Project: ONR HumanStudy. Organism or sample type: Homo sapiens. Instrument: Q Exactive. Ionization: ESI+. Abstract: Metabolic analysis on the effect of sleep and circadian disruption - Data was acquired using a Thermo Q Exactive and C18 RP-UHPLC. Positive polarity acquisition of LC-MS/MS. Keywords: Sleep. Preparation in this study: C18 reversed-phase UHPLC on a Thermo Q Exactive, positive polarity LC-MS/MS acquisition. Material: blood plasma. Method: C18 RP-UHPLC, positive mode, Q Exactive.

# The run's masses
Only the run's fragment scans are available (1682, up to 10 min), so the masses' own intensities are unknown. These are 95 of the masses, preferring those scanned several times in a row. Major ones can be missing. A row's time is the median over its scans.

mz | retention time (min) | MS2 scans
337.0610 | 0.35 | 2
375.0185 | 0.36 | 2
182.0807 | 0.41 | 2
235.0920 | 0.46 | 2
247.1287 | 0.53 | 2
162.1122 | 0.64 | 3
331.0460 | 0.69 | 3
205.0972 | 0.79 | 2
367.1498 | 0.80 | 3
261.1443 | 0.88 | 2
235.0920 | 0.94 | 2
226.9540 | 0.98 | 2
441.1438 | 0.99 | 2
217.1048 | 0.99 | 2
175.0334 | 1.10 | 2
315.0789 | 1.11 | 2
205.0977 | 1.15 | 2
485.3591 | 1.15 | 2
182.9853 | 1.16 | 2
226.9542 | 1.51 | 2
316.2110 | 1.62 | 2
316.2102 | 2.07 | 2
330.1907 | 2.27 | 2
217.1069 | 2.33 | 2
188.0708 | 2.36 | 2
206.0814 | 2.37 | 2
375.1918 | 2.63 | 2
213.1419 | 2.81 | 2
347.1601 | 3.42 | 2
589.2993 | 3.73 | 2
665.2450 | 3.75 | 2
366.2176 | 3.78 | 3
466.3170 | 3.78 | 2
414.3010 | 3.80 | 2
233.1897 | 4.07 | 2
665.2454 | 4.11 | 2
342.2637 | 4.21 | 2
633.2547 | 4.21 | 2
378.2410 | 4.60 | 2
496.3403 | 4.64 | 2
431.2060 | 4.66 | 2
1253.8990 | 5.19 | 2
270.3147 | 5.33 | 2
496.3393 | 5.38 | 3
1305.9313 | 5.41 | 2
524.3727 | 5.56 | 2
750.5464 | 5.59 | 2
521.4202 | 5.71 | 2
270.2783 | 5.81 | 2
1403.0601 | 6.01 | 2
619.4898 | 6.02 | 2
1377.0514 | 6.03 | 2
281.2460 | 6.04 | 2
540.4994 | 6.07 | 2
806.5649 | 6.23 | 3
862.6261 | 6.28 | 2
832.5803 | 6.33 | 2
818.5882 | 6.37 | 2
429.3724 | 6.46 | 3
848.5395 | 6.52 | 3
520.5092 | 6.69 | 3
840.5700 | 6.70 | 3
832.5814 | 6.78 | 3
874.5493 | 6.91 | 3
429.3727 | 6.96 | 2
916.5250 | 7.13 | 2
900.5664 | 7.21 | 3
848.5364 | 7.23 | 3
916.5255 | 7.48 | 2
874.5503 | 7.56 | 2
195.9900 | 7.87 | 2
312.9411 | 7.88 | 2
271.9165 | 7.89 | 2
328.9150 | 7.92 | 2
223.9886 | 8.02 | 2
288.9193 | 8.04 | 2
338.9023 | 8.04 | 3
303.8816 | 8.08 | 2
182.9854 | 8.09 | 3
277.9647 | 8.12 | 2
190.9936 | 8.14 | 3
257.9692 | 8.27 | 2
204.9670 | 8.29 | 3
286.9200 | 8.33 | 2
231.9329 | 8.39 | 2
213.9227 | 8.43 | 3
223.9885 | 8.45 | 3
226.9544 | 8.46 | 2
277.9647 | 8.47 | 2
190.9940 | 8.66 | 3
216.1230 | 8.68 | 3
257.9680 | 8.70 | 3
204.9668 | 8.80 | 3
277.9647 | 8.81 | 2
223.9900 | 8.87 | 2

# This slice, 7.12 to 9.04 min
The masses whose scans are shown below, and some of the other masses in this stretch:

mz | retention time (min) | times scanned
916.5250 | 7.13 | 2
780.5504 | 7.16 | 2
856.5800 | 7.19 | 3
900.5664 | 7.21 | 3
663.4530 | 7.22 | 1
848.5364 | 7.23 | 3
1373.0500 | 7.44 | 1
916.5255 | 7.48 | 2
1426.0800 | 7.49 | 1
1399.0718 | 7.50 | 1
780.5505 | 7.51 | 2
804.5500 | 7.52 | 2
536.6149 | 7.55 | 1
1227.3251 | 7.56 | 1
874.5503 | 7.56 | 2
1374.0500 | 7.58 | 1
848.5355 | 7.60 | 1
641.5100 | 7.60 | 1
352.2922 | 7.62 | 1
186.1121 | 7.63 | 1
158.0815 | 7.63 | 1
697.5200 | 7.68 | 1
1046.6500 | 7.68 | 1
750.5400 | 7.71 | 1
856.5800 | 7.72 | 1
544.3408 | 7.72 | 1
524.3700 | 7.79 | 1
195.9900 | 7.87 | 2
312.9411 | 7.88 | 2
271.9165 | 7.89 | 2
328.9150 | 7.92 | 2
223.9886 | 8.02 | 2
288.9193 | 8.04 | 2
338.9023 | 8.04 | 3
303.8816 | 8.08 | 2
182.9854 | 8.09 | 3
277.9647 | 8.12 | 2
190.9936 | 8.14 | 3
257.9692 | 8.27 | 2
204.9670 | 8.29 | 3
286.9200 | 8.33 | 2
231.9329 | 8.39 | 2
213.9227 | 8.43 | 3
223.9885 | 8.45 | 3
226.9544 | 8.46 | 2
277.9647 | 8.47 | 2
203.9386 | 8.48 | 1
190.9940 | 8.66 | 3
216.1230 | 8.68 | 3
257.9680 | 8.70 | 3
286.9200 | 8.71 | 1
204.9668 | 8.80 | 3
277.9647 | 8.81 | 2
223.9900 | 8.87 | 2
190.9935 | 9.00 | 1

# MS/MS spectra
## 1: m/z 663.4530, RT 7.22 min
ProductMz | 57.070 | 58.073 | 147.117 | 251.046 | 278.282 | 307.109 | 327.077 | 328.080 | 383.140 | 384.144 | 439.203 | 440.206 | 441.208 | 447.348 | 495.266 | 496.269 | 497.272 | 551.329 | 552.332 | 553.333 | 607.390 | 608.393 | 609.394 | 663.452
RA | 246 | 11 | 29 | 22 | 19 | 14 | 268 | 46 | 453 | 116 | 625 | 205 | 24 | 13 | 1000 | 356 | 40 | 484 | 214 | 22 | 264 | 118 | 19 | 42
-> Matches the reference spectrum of Tris(2,4-di-tert-butylphenyl)phosphate. Formula C42H63O4P, ion [M+H]+, structure CC(C)(C)c1ccc(OP(=O)(Oc2ccc(C(C)(C)C)cc2C(C)(C)C)Oc2ccc(C(C)(C)C)cc2C(C)(C)C)c(C(C)(C)C)c1. Stereochemistry is not determined. Belongs to Organic acids and derivatives > Organic phosphoric acids and derivatives.
Annotated peaks:
  327.077 = C18H16O4P+
  383.140 = C22H24O4P+
  439.203 = C26H32O4P+
  495.266 = C30H40O4P+
  551.329 = C34H48O4P+
  607.390 = C38H56O4P+ (C4H8 lost)
  663.452 = C42H64O4P+ precursor

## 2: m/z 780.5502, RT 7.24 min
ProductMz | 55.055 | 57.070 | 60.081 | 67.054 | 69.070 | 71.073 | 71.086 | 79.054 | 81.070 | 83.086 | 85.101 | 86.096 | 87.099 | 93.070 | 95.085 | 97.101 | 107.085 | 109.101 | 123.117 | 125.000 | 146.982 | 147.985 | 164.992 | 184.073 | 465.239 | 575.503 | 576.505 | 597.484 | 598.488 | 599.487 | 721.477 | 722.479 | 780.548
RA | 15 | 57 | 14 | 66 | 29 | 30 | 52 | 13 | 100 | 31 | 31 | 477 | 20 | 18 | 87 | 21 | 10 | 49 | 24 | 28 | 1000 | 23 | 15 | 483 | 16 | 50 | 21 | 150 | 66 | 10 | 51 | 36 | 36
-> Ion C42H80NNaO8P+, likely [M+Na]+ of C42H80NO8P; structure open. Confidence 0.96. Likely class: Glycerophospholipids.
Annotated peaks:
  57.070 = C4H9+
  67.054 = C5H7+
  71.086 = C5H11+
  81.070 = C6H9+
  86.096 = C5H12N+
  95.085 = C7H11+
  109.101 = C8H13+
  146.982 = C2H5NaO4P+
  721.477 = C39H71NaO8P+ (C3H9N lost)
  780.548 = C42H80NNaO8P+ precursor

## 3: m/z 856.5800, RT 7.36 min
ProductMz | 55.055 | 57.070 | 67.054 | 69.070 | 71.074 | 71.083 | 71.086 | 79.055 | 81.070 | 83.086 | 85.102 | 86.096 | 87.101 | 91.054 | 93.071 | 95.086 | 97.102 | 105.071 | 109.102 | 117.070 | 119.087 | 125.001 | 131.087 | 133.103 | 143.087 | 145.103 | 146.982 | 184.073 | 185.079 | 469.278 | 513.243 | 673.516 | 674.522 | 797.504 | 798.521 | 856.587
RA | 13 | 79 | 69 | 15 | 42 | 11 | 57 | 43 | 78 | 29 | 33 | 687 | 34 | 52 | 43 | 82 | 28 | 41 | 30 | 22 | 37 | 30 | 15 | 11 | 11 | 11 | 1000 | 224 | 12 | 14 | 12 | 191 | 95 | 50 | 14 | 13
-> Lipid PC 40:6 (C48H84NO8P, [M+Na]+); chains and positions are not fixed. Confidence 0.92.
Annotated peaks:
  57.070 = C4H9+
  67.054 = C5H7+
  71.086 = C5H11+
  79.055 = C6H7+
  81.070 = C6H9+
  86.096 = C5H12N+
  91.054 = C7H7+
  93.071 = C7H9+
  95.086 = C7H11+
  146.982 = C2H5NaO4P+
  856.587 = C48H84NNaO8P+ precursor

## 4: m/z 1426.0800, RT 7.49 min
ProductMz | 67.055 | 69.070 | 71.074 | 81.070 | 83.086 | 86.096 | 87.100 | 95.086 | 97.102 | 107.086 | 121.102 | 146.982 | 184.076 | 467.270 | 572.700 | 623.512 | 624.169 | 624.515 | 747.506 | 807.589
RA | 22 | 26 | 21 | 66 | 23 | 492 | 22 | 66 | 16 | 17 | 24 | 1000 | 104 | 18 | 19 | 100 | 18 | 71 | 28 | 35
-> Low-mass fragments fit 95.086 C7H11+, 86.096 C5H12N+, 81.070 C6H9+.

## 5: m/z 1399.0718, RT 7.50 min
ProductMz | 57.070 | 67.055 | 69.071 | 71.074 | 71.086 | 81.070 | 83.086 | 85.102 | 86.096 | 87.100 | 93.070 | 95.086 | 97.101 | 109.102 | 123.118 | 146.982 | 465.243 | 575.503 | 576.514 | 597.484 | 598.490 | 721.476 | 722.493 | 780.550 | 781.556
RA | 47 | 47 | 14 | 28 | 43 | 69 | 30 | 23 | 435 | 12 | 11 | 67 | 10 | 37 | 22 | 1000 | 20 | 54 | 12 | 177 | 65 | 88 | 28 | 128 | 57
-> Low-mass fragments fit 95.086 C7H11+, 86.096 C5H12N+, 81.070 C6H9+.

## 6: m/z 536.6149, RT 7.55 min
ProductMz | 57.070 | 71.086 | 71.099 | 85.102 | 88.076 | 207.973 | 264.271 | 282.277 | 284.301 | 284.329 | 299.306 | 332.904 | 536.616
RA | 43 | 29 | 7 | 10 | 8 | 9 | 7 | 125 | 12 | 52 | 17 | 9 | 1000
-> Low-mass fragments fit 88.076 C4H10NO+, 85.102 C6H13+, 71.086 C5H11+, 57.070 C4H9+.

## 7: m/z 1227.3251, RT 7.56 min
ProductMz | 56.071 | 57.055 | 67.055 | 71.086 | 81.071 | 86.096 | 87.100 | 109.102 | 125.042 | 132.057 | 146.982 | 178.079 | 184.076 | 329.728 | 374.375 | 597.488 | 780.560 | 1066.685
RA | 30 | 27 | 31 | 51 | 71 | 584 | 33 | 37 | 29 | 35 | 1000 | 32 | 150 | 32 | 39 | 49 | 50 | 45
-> Low-mass fragments fit 86.096 C5H12N+, 81.071 C6H9+, 71.086 C5H11+.

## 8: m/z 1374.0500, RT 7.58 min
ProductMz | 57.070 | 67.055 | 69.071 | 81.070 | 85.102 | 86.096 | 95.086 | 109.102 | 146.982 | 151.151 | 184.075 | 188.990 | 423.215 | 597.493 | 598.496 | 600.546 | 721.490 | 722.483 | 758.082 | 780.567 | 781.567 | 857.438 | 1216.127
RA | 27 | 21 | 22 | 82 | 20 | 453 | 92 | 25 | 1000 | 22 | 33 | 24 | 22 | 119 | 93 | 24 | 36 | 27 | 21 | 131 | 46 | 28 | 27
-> Low-mass fragments fit 86.096 C5H12N+, 81.070 C6H9+.

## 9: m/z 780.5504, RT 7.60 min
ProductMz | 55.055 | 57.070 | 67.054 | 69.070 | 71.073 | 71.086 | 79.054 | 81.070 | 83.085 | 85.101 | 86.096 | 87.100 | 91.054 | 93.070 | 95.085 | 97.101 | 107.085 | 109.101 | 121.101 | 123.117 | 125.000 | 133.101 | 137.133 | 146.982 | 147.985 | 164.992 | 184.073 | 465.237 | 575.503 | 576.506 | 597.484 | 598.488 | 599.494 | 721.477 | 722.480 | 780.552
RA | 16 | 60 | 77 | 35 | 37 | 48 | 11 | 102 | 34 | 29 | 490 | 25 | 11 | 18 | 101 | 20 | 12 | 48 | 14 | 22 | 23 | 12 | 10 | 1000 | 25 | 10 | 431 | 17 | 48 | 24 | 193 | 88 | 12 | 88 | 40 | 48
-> Ion C42H80NNaO8P+, likely [M+Na]+ of C42H80NO8P; structure open. Confidence 0.96. Likely class: Glycerophospholipids.
Annotated peaks:
  57.070 = C4H9+
  67.054 = C5H7+
  71.086 = C5H11+
  81.070 = C6H9+
  86.096 = C5H12N+
  95.085 = C7H11+
  109.101 = C8H13+
  146.982 = C2H5NaO4P+
  721.477 = C39H71NaO8P+ (C3H9N lost)
  780.552 = C42H80NNaO8P+ precursor

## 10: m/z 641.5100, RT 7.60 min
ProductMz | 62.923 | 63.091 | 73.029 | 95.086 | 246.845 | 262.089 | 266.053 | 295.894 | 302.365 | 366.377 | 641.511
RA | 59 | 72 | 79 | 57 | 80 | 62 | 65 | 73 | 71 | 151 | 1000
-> Ion formula C39H70NaO5+; adduct and structure open. Another ion of the same compound would help confirm this.

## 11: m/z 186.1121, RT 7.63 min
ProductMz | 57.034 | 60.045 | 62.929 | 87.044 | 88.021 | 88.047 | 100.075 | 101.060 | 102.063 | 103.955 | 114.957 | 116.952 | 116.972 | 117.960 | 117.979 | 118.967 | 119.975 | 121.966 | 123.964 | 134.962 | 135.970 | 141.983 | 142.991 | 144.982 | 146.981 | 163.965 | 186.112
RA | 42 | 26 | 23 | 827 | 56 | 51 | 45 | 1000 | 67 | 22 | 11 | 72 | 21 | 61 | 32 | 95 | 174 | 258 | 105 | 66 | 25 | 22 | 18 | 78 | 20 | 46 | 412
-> Ion formula probably C9H16NO3+. Confidence 0.63.
Annotated peaks:
  57.034 = C3H5O+
  87.044 = C4H7O2+ (C5H9NO lost)
  100.075 = C5H10NO+ (C4H6O2 lost)
  101.060 = C5H9O2+ (C4H7NO lost)
  186.112 = C9H16NO3+ precursor

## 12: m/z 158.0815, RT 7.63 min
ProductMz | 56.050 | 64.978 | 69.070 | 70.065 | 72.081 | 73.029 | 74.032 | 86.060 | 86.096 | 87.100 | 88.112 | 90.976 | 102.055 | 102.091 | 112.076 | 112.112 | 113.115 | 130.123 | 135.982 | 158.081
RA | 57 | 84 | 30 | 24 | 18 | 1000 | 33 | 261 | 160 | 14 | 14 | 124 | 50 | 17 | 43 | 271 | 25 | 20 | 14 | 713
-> Ion formula C7H12NO3+; adduct and structure open. Confidence 0.97.
Annotated peaks:
  56.050 = C3H6N+
  73.029 = C3H5O2+ (C4H7NO lost)
  86.060 = C4H8NO+ (C3H4O2 lost)
  86.096 = C5H12N+ (C2O3 lost)
  102.055 = C4H8NO2+ (C3H4O lost)
  112.076 = C6H10NO+ (CH2O2 lost)
  158.081 = C7H12NO3+ precursor

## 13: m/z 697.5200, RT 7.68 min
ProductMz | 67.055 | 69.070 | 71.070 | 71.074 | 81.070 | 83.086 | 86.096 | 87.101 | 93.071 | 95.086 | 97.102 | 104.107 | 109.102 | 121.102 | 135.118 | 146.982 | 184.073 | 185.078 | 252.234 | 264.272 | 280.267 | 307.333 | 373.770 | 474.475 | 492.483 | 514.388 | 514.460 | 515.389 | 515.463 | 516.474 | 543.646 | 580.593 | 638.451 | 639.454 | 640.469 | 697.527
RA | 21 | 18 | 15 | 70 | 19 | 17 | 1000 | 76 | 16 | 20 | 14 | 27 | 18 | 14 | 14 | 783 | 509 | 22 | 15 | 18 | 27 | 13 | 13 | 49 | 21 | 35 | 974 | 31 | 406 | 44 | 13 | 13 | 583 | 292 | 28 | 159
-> Ion C37H75N2NaO6P+, likely [M+Na]+ of C37H75N2O6P; structure open. Confidence 0.93.
Annotated peaks:
  86.096 = C5H12N+
  146.982 = C2H5NaO4P+
  638.451 = C34H66NNaO6P+ (C3H9N lost)
  697.527 = C37H75N2NaO6P+ precursor

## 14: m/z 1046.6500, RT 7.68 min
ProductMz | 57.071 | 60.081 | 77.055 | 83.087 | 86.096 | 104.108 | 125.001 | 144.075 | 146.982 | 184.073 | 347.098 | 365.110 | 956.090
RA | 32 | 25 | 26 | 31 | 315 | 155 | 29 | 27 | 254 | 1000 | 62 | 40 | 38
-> Low-mass fragments fit 104.108 C5H14NO+, 86.096 C5H12N+.

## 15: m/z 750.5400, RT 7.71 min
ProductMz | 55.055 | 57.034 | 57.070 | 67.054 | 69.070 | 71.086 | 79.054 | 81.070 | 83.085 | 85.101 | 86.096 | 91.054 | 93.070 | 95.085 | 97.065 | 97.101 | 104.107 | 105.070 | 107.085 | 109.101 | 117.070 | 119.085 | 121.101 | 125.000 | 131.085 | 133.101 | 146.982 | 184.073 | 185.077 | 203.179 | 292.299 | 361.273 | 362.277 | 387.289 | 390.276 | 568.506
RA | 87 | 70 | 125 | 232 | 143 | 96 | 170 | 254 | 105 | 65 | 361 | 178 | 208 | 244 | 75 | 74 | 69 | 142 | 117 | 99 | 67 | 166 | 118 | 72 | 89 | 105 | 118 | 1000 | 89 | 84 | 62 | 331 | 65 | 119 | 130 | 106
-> Ion formula C43H77NO7P+; adduct and structure open. Confidence 1.00. Likely class: Glycerophospholipids.
Annotated peaks:
  55.055 = C4H7+
  57.034 = C3H5O+
  57.070 = C4H9+
  67.054 = C5H7+
  69.070 = C5H9+
  71.086 = C5H11+
  79.054 = C6H7+
  81.070 = C6H9+
  83.085 = C6H11+
  85.101 = C6H13+
  86.096 = C5H12N+
  91.054 = C7H7+
  93.070 = C7H9+
  95.085 = C7H11+
  97.065 = C6H9O+
  97.101 = C7H13+
  104.107 = C5H14NO+
  105.070 = C8H9+
  107.085 = C8H11+
  109.101 = C8H13+
  117.070 = C9H9+
  119.085 = C9H11+
  121.101 = C9H13+
  125.000 = C2H6O4P+
  131.085 = C10H11+
  133.101 = C10H13+
  184.073 = C5H15NO4P+
  203.179 = C15H23+
  292.299 = C20H38N+
  361.273 = C23H37O3+
  387.289 = C25H39O3+
  390.276 = C20H41NO4P+

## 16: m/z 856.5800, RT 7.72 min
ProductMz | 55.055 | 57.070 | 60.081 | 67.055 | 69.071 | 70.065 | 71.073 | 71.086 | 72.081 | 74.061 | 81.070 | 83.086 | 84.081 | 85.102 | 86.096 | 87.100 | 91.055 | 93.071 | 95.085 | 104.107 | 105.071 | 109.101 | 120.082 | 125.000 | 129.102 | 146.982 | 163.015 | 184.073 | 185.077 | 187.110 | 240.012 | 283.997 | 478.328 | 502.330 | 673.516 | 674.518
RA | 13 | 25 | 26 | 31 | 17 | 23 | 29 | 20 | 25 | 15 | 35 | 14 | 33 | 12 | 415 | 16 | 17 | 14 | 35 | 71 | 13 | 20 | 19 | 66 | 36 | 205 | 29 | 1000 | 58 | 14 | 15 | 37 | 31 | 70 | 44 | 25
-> Lipid PC 42:9 (C50H82NO8P, [M+H]+); chains and positions are not fixed. Confidence 0.93.
Annotated peaks:
  86.096 = C5H12N+
  104.107 = C5H14NO+
  125.000 = C2H6O4P+
  184.073 = C5H15NO4P+

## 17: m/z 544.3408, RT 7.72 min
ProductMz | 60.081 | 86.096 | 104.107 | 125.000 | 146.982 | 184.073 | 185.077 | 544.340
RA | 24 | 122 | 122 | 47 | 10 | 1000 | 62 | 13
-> lysophosphatidylcholine; LPC 20:4; C28H50NO7P; [M+H]+. Double-bond position and branching are not determined.
Annotated peaks:
  86.096 = C5H12N+
  104.107 = C5H14NO+
  125.000 = C2H6O4P+
  184.073 = C5H15NO4P+
  544.340 = C28H51NO7P+ precursor

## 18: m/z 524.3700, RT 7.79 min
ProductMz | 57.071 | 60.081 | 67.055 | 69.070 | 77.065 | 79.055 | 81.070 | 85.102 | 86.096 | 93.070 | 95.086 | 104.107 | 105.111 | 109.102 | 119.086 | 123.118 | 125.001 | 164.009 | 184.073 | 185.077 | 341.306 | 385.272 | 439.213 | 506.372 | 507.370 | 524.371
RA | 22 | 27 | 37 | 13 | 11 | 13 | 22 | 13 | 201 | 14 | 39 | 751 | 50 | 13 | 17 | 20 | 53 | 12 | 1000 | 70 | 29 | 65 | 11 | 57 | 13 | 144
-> LPC 18:0, C26H54NO7P, [M+H]+; lysophosphatidylcholine by its class-specific fragments. The spectrum gives chain length, not branching or attachment site.
Annotated peaks:
  86.096 = C5H12N+
  104.107 = C5H14NO+
  184.073 = C5H15NO4P+
  385.272 = C18H42O6P+
  524.371 = C26H55NO7P+ precursor

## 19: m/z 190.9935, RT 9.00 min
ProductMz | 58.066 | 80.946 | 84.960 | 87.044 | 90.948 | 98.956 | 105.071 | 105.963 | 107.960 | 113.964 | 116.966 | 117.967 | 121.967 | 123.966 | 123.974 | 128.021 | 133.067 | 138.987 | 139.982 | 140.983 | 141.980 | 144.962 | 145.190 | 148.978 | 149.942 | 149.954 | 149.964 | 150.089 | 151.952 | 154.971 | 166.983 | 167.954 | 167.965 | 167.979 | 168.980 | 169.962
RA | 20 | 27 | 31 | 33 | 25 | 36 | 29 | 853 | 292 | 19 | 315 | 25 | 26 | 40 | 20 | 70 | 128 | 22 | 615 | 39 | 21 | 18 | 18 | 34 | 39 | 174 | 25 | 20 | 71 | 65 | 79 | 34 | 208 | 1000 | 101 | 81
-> Reads as inorganic or metal-containing ion. Confidence 0.80.

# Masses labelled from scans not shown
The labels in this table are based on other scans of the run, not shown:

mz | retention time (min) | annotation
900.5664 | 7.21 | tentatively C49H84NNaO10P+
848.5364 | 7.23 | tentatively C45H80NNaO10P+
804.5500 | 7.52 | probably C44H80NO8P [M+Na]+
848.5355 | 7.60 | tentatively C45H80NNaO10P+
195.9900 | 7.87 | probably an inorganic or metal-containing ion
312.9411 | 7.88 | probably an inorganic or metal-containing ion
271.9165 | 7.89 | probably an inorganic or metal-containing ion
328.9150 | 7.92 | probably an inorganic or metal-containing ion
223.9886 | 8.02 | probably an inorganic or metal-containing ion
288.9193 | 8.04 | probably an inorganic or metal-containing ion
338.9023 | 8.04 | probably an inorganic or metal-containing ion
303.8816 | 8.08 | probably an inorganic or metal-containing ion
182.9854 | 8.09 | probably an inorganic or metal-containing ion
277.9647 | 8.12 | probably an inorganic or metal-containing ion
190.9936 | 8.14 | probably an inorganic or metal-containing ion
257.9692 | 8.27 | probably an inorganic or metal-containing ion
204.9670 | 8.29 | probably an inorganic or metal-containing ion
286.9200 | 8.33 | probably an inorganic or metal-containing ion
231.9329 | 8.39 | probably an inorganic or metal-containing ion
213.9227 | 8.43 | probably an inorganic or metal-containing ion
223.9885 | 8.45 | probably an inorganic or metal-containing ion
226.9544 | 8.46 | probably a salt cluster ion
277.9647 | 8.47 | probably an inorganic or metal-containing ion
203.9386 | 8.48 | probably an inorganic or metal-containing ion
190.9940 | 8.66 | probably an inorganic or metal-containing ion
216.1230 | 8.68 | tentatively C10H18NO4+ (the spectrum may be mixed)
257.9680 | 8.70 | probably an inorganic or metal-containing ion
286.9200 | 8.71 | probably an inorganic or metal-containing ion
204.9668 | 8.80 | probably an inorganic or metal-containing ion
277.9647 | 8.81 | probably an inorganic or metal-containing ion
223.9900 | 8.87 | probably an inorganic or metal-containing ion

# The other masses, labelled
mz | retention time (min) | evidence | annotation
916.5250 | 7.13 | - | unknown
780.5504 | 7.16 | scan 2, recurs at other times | probably C42H80NO8P [M+Na]+ (perhaps background, or a peak's tail)
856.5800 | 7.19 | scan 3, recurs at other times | PC 40:6, C48H84NO8P [M+Na]+ (perhaps background, or a peak's tail)
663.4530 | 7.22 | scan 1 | putatively Tris(2,4-di-tert-butylphenyl)phosphate, C42H63O4P [M+H]+, usually a lab contaminant
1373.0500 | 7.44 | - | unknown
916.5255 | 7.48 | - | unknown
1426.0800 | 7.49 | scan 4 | unknown
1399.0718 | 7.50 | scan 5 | unknown
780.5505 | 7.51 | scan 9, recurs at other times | probably C42H80NO8P [M+Na]+ (perhaps background, or a peak's tail)
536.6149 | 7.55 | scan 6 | unknown
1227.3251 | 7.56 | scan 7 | unknown
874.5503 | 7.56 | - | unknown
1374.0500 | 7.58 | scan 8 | unknown
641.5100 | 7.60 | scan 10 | probably C39H70NaO5+
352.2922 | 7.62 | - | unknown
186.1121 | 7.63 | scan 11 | tentatively C9H16NO3+
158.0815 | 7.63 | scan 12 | C7H12NO3+
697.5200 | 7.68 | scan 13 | probably C37H75N2O6P [M+Na]+
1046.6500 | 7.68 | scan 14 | unknown
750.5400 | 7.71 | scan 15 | C43H77NO7P+
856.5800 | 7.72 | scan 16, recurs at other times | PC 42:9, C50H82NO8P [M+H]+ (perhaps background, or a peak's tail)
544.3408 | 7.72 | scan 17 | LPC 20:4, C28H50NO7P [M+H]+
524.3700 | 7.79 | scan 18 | LPC 18:0, C26H54NO7P [M+H]+
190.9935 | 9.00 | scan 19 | probably an inorganic or metal-containing ion